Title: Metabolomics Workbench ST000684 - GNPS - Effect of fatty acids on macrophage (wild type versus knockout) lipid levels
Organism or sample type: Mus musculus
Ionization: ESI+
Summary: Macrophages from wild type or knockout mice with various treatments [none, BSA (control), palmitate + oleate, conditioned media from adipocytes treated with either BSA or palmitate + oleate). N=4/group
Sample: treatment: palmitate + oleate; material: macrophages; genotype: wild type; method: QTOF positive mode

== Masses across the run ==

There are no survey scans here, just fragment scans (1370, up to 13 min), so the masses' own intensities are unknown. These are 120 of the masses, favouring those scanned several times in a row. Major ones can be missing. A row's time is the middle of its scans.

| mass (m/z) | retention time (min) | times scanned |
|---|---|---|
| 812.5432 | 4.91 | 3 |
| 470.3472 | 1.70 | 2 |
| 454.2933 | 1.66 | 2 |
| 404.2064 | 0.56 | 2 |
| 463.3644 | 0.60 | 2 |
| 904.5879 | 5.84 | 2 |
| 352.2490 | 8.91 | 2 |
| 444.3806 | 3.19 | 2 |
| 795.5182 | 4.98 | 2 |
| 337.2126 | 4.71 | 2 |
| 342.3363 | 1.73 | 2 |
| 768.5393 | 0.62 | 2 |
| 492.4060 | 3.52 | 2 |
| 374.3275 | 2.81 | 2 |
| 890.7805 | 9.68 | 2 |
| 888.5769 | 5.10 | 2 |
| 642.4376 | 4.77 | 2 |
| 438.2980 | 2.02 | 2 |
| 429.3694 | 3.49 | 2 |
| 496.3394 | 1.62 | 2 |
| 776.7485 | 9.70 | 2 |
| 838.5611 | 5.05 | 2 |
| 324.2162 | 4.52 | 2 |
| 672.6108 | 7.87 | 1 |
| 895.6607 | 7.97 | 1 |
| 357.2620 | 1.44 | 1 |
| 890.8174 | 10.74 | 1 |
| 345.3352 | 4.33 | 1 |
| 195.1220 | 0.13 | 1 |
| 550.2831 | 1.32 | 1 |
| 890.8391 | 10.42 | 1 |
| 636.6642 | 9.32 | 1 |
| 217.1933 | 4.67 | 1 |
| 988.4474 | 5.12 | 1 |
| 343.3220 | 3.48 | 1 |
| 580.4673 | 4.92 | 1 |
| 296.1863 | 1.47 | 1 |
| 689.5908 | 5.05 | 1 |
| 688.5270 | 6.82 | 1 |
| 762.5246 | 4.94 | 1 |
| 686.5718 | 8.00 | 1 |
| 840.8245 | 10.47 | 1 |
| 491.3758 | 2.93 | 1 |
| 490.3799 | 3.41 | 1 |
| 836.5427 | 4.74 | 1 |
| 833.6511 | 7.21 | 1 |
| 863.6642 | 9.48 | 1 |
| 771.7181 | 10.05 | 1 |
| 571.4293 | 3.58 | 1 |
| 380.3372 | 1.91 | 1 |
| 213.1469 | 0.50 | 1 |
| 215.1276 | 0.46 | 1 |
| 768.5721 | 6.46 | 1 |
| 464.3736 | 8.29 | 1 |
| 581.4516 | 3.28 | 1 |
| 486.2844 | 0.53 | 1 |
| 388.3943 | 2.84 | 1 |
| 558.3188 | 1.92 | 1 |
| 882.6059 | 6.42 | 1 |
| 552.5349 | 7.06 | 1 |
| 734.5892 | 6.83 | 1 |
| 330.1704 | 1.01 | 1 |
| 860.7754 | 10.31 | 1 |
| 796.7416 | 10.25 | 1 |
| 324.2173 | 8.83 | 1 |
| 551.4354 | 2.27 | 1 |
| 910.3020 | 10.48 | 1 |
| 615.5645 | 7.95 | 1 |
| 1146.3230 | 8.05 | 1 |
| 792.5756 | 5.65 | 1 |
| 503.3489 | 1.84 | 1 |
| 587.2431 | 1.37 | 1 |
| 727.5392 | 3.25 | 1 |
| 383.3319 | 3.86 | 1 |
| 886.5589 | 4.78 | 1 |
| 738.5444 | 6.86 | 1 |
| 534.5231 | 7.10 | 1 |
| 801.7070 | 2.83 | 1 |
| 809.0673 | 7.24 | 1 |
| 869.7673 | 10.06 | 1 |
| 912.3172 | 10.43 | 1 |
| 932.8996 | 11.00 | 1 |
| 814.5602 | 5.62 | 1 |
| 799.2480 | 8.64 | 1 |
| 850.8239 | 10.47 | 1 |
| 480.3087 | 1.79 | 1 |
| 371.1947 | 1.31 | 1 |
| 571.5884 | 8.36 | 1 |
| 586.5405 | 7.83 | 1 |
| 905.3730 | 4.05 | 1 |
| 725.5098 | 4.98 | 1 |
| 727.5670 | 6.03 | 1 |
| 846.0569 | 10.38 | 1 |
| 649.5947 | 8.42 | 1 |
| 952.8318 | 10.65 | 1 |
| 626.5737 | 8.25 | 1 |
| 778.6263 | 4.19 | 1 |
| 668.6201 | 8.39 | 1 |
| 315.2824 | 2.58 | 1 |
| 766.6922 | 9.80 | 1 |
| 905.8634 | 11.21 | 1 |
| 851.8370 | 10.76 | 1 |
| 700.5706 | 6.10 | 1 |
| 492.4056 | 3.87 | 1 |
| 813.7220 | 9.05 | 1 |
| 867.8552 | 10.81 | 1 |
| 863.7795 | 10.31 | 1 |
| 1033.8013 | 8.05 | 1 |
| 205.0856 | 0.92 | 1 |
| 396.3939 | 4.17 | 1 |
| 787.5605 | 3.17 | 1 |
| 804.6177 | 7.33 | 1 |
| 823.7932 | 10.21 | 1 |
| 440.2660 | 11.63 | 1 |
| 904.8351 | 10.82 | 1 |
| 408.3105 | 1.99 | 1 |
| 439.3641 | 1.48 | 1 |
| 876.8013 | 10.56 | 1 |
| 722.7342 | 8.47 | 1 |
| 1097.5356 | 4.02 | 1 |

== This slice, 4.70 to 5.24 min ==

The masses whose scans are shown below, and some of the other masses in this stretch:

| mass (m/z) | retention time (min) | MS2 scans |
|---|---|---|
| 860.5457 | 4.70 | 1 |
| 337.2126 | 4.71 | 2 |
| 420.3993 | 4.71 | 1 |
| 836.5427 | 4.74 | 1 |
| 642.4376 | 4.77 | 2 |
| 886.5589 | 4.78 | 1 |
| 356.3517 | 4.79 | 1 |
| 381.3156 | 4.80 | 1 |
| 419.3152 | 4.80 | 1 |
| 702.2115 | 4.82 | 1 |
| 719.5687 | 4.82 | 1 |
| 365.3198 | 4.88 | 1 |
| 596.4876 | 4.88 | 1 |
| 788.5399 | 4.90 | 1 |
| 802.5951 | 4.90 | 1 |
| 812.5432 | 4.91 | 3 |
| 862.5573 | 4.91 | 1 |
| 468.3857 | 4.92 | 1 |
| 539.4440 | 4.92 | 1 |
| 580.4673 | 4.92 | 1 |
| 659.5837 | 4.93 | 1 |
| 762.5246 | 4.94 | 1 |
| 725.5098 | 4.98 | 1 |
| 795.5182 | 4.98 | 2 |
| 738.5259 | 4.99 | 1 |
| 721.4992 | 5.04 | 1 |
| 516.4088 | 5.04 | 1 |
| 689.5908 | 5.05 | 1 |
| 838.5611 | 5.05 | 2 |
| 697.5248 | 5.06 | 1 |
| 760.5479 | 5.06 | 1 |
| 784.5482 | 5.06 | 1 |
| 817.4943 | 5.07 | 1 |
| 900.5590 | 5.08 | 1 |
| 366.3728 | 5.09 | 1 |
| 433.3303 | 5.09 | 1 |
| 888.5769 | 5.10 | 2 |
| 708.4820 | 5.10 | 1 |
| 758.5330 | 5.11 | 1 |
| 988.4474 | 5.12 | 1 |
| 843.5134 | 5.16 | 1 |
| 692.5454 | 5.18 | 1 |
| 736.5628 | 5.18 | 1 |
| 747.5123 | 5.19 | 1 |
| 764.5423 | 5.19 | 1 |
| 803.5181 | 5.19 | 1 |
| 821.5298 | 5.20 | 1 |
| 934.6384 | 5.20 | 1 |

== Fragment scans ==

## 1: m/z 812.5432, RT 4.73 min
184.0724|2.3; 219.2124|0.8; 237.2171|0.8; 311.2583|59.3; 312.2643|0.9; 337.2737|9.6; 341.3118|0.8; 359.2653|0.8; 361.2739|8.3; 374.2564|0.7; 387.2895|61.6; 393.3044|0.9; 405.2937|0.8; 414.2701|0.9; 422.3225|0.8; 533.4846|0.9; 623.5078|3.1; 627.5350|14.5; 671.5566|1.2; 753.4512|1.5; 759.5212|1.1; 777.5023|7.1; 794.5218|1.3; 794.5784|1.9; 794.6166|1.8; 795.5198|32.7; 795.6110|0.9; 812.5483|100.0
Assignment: Best ion formula, uncertain: C44H79NO10P+.
Annotated peaks:
311.2583 C19H35O3+
337.2737 C21H37O3+
361.2739 C23H37O3+
387.2895 C25H39O3+
627.5350 C41H71O4+
777.5023 C44H74O9P+
795.5198 C44H76O10P+
812.5483 C44H79NO10P+ (precursor)

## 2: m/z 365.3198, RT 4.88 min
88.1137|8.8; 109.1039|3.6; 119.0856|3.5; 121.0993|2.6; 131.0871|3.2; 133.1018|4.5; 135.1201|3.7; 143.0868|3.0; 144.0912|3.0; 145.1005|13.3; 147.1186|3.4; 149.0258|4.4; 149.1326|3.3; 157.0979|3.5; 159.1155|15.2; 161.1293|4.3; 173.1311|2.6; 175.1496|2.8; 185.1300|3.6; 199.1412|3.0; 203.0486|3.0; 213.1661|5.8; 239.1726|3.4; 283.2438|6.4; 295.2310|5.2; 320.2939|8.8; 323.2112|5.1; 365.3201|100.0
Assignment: Best ion formula, uncertain: C27H41+. This ion alone may not settle the call.

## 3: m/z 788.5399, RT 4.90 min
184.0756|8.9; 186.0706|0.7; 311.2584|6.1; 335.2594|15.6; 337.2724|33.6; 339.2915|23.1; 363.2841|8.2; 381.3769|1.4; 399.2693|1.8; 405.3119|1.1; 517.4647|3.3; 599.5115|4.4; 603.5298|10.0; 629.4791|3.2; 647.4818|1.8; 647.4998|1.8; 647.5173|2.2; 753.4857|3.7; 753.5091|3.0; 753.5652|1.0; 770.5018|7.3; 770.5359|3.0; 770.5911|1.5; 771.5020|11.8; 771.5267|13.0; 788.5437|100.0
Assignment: Composition C42H79NO10P+; not identified further. Estimated probability 0.92. Likely class: Glycerophospholipids.
Annotated peaks:
184.0756 C12H10NO+
311.2584 C19H35O3+
335.2594 C21H35O3+
337.2724 C21H37O3+
339.2915 C24H37N+•
399.2693 C29H35O+
629.4791 C39H65O6+
647.4818 C39H68O5P+
647.4998 C36H72O7P+
647.5173 C40H72O4P+
753.5091 C42H74O9P+
770.5359 C42H77NO9P+
788.5437 C42H79NO10P+ (precursor)

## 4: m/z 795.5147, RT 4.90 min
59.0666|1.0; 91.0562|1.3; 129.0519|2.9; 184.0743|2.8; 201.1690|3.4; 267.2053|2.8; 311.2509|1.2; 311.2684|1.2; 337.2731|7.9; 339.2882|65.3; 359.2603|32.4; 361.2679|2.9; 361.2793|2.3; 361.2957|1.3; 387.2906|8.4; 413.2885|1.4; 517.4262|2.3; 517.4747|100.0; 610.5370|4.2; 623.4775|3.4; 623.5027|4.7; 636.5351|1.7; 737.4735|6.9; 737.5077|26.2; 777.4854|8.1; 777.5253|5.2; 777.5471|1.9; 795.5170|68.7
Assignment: Best ion formula, uncertain: C44H76O10P+.
Annotated peaks:
337.2731 C21H37O3+
339.2882 C21H39O3+
387.2906 C25H39O3+
737.4735 C41H70O9P+
737.5077 C42H74O8P+
795.5170 C44H76O10P+ (precursor)

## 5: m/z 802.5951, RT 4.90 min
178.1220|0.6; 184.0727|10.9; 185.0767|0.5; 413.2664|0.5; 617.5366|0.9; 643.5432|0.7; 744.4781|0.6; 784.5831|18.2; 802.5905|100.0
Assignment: Probably PC 36:2;O, C44H84NO9P, as [M+H]+. A better scan would help confirm this. Estimated probability 0.74.
Annotated peaks:
184.0727 C5H15NO4P+
784.5831 C44H83NO8P+
802.5905 C44H85NO9P+ (precursor)

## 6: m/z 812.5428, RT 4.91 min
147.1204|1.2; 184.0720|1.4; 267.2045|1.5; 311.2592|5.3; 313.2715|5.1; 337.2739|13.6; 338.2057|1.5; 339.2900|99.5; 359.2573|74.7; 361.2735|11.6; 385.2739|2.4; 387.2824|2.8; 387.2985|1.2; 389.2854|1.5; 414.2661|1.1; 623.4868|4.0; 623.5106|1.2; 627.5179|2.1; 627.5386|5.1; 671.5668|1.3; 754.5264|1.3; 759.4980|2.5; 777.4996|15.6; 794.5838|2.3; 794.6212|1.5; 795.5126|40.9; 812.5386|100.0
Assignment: Best ion formula, uncertain: C44H79NO10P+.
Annotated peaks:
311.2592 C19H35O3+
313.2715 C19H37O3+
337.2739 C21H37O3+
339.2900 C21H39O3+
359.2573 C23H35O3+
361.2735 C23H37O3+
623.4868 C37H67O7+
795.5126 C44H76O10P+
812.5386 C44H79NO10P+ (precursor)

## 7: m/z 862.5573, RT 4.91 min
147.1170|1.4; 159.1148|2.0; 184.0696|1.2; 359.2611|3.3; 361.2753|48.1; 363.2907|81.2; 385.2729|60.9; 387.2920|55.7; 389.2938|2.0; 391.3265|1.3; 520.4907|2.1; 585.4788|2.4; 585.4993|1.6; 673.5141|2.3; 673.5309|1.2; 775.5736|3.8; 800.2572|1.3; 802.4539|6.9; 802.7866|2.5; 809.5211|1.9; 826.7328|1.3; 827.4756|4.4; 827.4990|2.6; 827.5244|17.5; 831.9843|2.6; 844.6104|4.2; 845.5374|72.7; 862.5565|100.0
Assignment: Composition C48H81NO10P+; not identified further. Estimated probability 1.00. Likely class: Glycerophospholipids.
Annotated peaks:
361.2753 C23H37O3+
363.2907 C23H39O3+
387.2920 C28H37N+•
827.5244 C48H76O9P+
845.5374 C48H78O10P+
862.5565 C48H81NO10P+ (precursor)

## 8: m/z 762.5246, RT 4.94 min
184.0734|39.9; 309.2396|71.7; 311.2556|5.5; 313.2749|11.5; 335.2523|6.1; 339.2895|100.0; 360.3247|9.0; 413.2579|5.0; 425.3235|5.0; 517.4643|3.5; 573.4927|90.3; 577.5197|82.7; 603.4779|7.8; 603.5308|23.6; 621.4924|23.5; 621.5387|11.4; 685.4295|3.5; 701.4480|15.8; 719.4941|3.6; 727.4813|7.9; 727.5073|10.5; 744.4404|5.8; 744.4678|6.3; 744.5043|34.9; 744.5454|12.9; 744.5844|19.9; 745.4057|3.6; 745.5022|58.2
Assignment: Level 3: PS 34:1 | C40H76NO10P | [M+H]+.
Annotated peaks:
313.2749 C19H37O3+
339.2895 C21H39O3+
360.3247 C24H42NO+
425.3235 C25H45O5+
577.5197 C37H69O4+
603.5308 C39H71O4+
621.5387 C39H74O3P+
745.5022 C40H74O10P+

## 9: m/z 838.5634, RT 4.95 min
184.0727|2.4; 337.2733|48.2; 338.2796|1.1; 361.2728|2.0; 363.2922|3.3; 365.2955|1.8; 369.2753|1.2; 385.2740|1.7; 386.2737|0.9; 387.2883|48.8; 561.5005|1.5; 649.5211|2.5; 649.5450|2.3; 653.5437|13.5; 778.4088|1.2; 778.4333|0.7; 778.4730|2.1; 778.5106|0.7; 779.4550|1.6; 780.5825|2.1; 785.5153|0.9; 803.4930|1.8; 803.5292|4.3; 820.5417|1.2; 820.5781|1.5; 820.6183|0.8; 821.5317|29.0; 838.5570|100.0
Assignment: Composition C46H81NO10P+; not identified further. Estimated probability 0.98. Likely class: Glycerophospholipids.
Annotated peaks:
184.0727 C5H15NO4P+
337.2733 C21H37O3+
361.2728 C23H37O3+
387.2883 C25H39O3+
821.5317 C46H78O10P+
838.5570 C46H81NO10P+ (precursor)

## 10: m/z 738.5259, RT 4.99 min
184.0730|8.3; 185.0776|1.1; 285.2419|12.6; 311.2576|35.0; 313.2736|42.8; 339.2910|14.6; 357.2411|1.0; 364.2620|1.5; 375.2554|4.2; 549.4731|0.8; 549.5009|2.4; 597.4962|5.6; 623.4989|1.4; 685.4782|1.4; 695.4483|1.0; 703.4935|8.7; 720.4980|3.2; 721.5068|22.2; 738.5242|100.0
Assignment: Best ion formula, uncertain: C38H77NO10P+. A better scan would help confirm this. Estimated probability 0.83.
Annotated peaks:
184.0730 C5H15NO4P+
285.2419 C17H33O3+
311.2576 C19H35O3+
313.2736 C19H37O3+
549.5009 C32H70O4P+
703.4935 C38H72O9P+
738.5242 C38H77NO10P+ (precursor)

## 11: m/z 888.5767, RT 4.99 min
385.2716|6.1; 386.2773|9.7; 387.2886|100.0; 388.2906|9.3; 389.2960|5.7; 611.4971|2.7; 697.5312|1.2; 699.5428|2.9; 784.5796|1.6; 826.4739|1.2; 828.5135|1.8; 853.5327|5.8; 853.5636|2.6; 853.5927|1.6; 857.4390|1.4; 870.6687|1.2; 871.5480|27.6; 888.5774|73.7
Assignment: C50H83NO10P+; most likely C50H79O10P as [M+NH4]+. No structure assigned. Estimated probability 0.93.
Annotated peaks:
387.2886 C25H39O3+
853.5327 C50H78O9P+
871.5480 C50H80O10P+
888.5774 C50H83NO10P+ (precursor)

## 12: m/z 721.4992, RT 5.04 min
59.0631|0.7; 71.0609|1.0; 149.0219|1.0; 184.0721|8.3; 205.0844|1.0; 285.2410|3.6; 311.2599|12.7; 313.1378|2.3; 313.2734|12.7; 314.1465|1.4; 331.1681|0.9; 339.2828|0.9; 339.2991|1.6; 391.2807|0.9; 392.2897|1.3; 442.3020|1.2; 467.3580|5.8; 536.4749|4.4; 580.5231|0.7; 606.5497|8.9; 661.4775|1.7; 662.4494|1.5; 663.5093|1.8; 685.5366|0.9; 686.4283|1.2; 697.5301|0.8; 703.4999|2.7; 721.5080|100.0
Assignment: Precursor loses C2H4O2 to 661.4775. Low-mass fragments fit 71.0609 C3H7N2+. No formula scored well. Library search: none.

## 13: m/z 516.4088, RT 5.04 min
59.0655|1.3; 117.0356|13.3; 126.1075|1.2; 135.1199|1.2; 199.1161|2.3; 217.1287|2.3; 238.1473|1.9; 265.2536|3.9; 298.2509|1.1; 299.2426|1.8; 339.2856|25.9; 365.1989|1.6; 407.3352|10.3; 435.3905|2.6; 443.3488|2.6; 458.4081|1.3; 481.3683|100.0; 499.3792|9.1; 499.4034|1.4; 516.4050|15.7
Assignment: Ranked ion formulas (unconfirmed): C29H58NO4S+, score 0.30. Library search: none.

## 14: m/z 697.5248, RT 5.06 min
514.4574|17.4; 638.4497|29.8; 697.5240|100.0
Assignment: C37H75N2NaO6P+; most likely C37H75N2O6P as [M+Na]+. No structure assigned. Estimated probability 0.88.
Annotated peaks:
514.4574 C32H61NNaO2+
638.4497 C34H66NNaO6P+
697.5240 C37H75N2NaO6P+ (precursor)

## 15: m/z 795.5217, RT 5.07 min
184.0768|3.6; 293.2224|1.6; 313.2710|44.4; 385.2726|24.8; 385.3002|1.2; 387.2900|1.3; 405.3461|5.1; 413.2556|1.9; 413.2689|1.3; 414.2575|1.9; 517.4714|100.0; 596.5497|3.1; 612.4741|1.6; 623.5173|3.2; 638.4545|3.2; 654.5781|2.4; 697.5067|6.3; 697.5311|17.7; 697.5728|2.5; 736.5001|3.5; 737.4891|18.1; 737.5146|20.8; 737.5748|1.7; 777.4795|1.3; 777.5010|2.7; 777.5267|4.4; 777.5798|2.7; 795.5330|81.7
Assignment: Best ion formula, uncertain: C44H76O10P+.
Annotated peaks:
517.4714 C31H66O3P+
697.5067 C43H69O7+

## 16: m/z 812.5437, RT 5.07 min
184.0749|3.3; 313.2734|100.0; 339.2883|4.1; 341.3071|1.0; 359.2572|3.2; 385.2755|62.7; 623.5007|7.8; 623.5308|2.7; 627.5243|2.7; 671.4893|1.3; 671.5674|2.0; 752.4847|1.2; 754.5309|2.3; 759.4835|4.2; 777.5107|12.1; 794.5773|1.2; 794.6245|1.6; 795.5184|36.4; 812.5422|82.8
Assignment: Composition C44H79NO10P+; not identified further. Estimated probability 0.99. Likely class: Glycerophospholipids.
Annotated peaks:
313.2734 C19H37O3+
339.2883 C21H39O3+
777.5107 C44H74O9P+
795.5184 C44H76O10P+
812.5422 C44H79NO10P+ (precursor)

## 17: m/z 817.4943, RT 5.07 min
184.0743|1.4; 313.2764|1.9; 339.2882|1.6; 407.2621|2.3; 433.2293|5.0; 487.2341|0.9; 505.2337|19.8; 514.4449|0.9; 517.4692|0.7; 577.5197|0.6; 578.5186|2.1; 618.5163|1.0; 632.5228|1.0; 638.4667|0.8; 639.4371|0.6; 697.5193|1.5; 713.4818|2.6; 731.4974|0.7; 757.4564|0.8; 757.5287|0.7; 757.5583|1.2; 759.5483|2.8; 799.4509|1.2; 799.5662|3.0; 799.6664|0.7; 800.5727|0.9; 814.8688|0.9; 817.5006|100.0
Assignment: Best ion formula, uncertain: C44H75NaO10P+. A better scan would help confirm this. Estimated probability 0.77.

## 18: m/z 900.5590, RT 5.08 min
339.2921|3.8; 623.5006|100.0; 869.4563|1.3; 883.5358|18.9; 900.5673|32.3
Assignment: C47H83NO13P+; most likely C47H79O13P as [M+NH4]+. No structure assigned. Estimated probability 0.97. Likely class: Glycerophospholipids.
Annotated peaks:
883.5358 C47H80O13P+
900.5673 C47H83NO13P+ (precursor)

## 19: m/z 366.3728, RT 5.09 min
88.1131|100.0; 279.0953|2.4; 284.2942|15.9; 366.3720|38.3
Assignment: Composition C24H48NO+; not identified further. A better scan would help confirm this.

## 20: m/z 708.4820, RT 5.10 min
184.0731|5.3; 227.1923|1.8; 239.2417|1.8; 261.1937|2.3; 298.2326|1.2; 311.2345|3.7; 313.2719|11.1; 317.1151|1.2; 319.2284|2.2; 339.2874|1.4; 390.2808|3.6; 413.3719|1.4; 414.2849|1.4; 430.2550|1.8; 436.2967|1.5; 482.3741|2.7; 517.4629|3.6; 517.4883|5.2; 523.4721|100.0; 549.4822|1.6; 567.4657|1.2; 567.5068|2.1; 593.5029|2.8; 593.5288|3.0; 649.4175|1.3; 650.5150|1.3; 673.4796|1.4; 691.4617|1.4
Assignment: PS 30:0, C36H70NO10P, [M+H]+; phosphatidylserine by its class-specific fragments.
Annotated peaks:
313.2719 C19H37O3+
523.4721 C33H63O4+

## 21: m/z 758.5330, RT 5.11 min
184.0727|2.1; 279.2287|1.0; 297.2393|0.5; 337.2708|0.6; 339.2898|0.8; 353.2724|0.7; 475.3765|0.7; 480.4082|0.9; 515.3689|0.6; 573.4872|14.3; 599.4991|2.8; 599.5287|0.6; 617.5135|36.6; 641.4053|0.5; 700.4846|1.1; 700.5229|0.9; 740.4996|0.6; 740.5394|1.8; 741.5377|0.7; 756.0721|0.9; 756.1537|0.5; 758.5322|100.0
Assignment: Best ion formula, uncertain: C41H77NO9P+. Estimated probability 0.65.
Annotated peaks:
184.0727 C5H15NO4P+
573.4872 C37H65O4+
599.4991 C39H67O4+
617.5135 C39H69O5+
758.5322 C41H77NO9P+ (precursor)

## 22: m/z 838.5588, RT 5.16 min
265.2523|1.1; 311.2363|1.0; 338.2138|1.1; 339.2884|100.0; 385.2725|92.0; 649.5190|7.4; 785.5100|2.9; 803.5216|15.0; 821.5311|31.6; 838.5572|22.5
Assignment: Best ion formula, uncertain: C46H81NO10P+.
Annotated peaks:
339.2884 C21H39O3+
803.5216 C46H76O9P+
821.5311 C46H78O10P+
838.5572 C46H81NO10P+ (precursor)

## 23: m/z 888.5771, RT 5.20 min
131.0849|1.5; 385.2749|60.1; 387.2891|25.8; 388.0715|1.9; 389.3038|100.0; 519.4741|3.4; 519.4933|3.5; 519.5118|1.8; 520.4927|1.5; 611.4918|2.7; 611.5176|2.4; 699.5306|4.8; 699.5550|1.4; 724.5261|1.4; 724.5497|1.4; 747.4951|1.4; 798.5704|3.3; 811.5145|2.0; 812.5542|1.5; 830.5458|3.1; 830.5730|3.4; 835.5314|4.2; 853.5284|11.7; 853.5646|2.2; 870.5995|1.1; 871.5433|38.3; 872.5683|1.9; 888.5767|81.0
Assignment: Best ion formula, uncertain: C50H83NO10P+.
Annotated peaks:
385.2749 C25H37O3+
387.2891 C25H39O3+
389.3038 C25H41O3+
835.5314 C50H76O8P+
871.5433 C50H80O10P+
888.5767 C50H83NO10P+ (precursor)

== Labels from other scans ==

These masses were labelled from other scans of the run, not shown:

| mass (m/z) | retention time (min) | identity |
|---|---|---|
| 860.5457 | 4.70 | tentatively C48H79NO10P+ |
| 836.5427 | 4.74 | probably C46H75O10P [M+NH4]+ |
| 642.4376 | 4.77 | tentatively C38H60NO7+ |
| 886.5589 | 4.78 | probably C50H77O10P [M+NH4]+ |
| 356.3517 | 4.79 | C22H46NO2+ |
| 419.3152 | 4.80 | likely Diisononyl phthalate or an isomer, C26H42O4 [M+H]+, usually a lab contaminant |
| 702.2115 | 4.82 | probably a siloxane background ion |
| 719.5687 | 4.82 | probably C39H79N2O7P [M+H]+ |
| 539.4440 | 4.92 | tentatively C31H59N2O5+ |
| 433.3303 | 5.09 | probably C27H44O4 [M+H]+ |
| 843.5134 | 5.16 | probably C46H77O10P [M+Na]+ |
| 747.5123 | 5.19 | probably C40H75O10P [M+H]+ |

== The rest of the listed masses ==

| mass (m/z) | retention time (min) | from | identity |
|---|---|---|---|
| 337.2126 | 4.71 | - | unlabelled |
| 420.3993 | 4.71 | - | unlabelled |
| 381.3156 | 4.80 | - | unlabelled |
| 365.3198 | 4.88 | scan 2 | tentatively C27H41+ |
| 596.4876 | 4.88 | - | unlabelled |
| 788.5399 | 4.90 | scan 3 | C42H79NO10P+ |
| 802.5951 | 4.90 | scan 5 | likely PC 36:2;O, C44H84NO9P [M+H]+ |
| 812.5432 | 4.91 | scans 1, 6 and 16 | tentatively C44H79NO10P+ |
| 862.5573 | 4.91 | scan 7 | C48H81NO10P+ |
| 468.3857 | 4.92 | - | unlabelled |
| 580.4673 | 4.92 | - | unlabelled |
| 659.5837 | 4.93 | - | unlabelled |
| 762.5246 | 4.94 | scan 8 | PS 34:1, C40H76NO10P [M+H]+ |
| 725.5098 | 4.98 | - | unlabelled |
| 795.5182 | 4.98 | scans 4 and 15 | tentatively C44H76O10P+ |
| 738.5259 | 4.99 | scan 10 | tentatively C38H77NO10P+ |
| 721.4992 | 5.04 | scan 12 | unlabelled |
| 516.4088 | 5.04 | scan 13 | unlabelled |
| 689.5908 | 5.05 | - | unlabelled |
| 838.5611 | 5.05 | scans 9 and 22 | C46H81NO10P+ |
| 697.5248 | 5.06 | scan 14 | probably C37H75N2O6P [M+Na]+ |
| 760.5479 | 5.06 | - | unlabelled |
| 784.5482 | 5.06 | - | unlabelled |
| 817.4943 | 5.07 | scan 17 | tentatively C44H75NaO10P+ |
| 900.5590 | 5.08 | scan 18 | probably C47H79O13P [M+NH4]+ |
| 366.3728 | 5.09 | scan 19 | probably C24H48NO+ |
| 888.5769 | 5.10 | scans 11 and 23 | probably C50H79O10P [M+NH4]+ |
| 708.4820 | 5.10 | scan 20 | PS 30:0, C36H70NO10P [M+H]+ |
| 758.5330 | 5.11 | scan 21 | tentatively C41H77NO9P+ |
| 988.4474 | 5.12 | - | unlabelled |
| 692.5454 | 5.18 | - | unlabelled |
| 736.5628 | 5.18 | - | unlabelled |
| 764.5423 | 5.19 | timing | probably [M+NH4]+ of the molecule that gives 747.5123 (C40H75O10P) |
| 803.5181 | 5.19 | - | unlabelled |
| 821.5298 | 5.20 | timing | probably [M+H]+ of the molecule that gives 843.5134 (C46H77O10P) |
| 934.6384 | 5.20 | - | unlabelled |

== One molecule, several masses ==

- At 5.16 min, 2 masses probably come from one molecule, C46H77O10P: 843.5134 [M+Na]+ and 821.5298 [M+H]+.
- At 5.19 min, 2 masses probably come from one molecule, C40H75O10P: 747.5123 [M+H]+ and 764.5423 [M+NH4]+.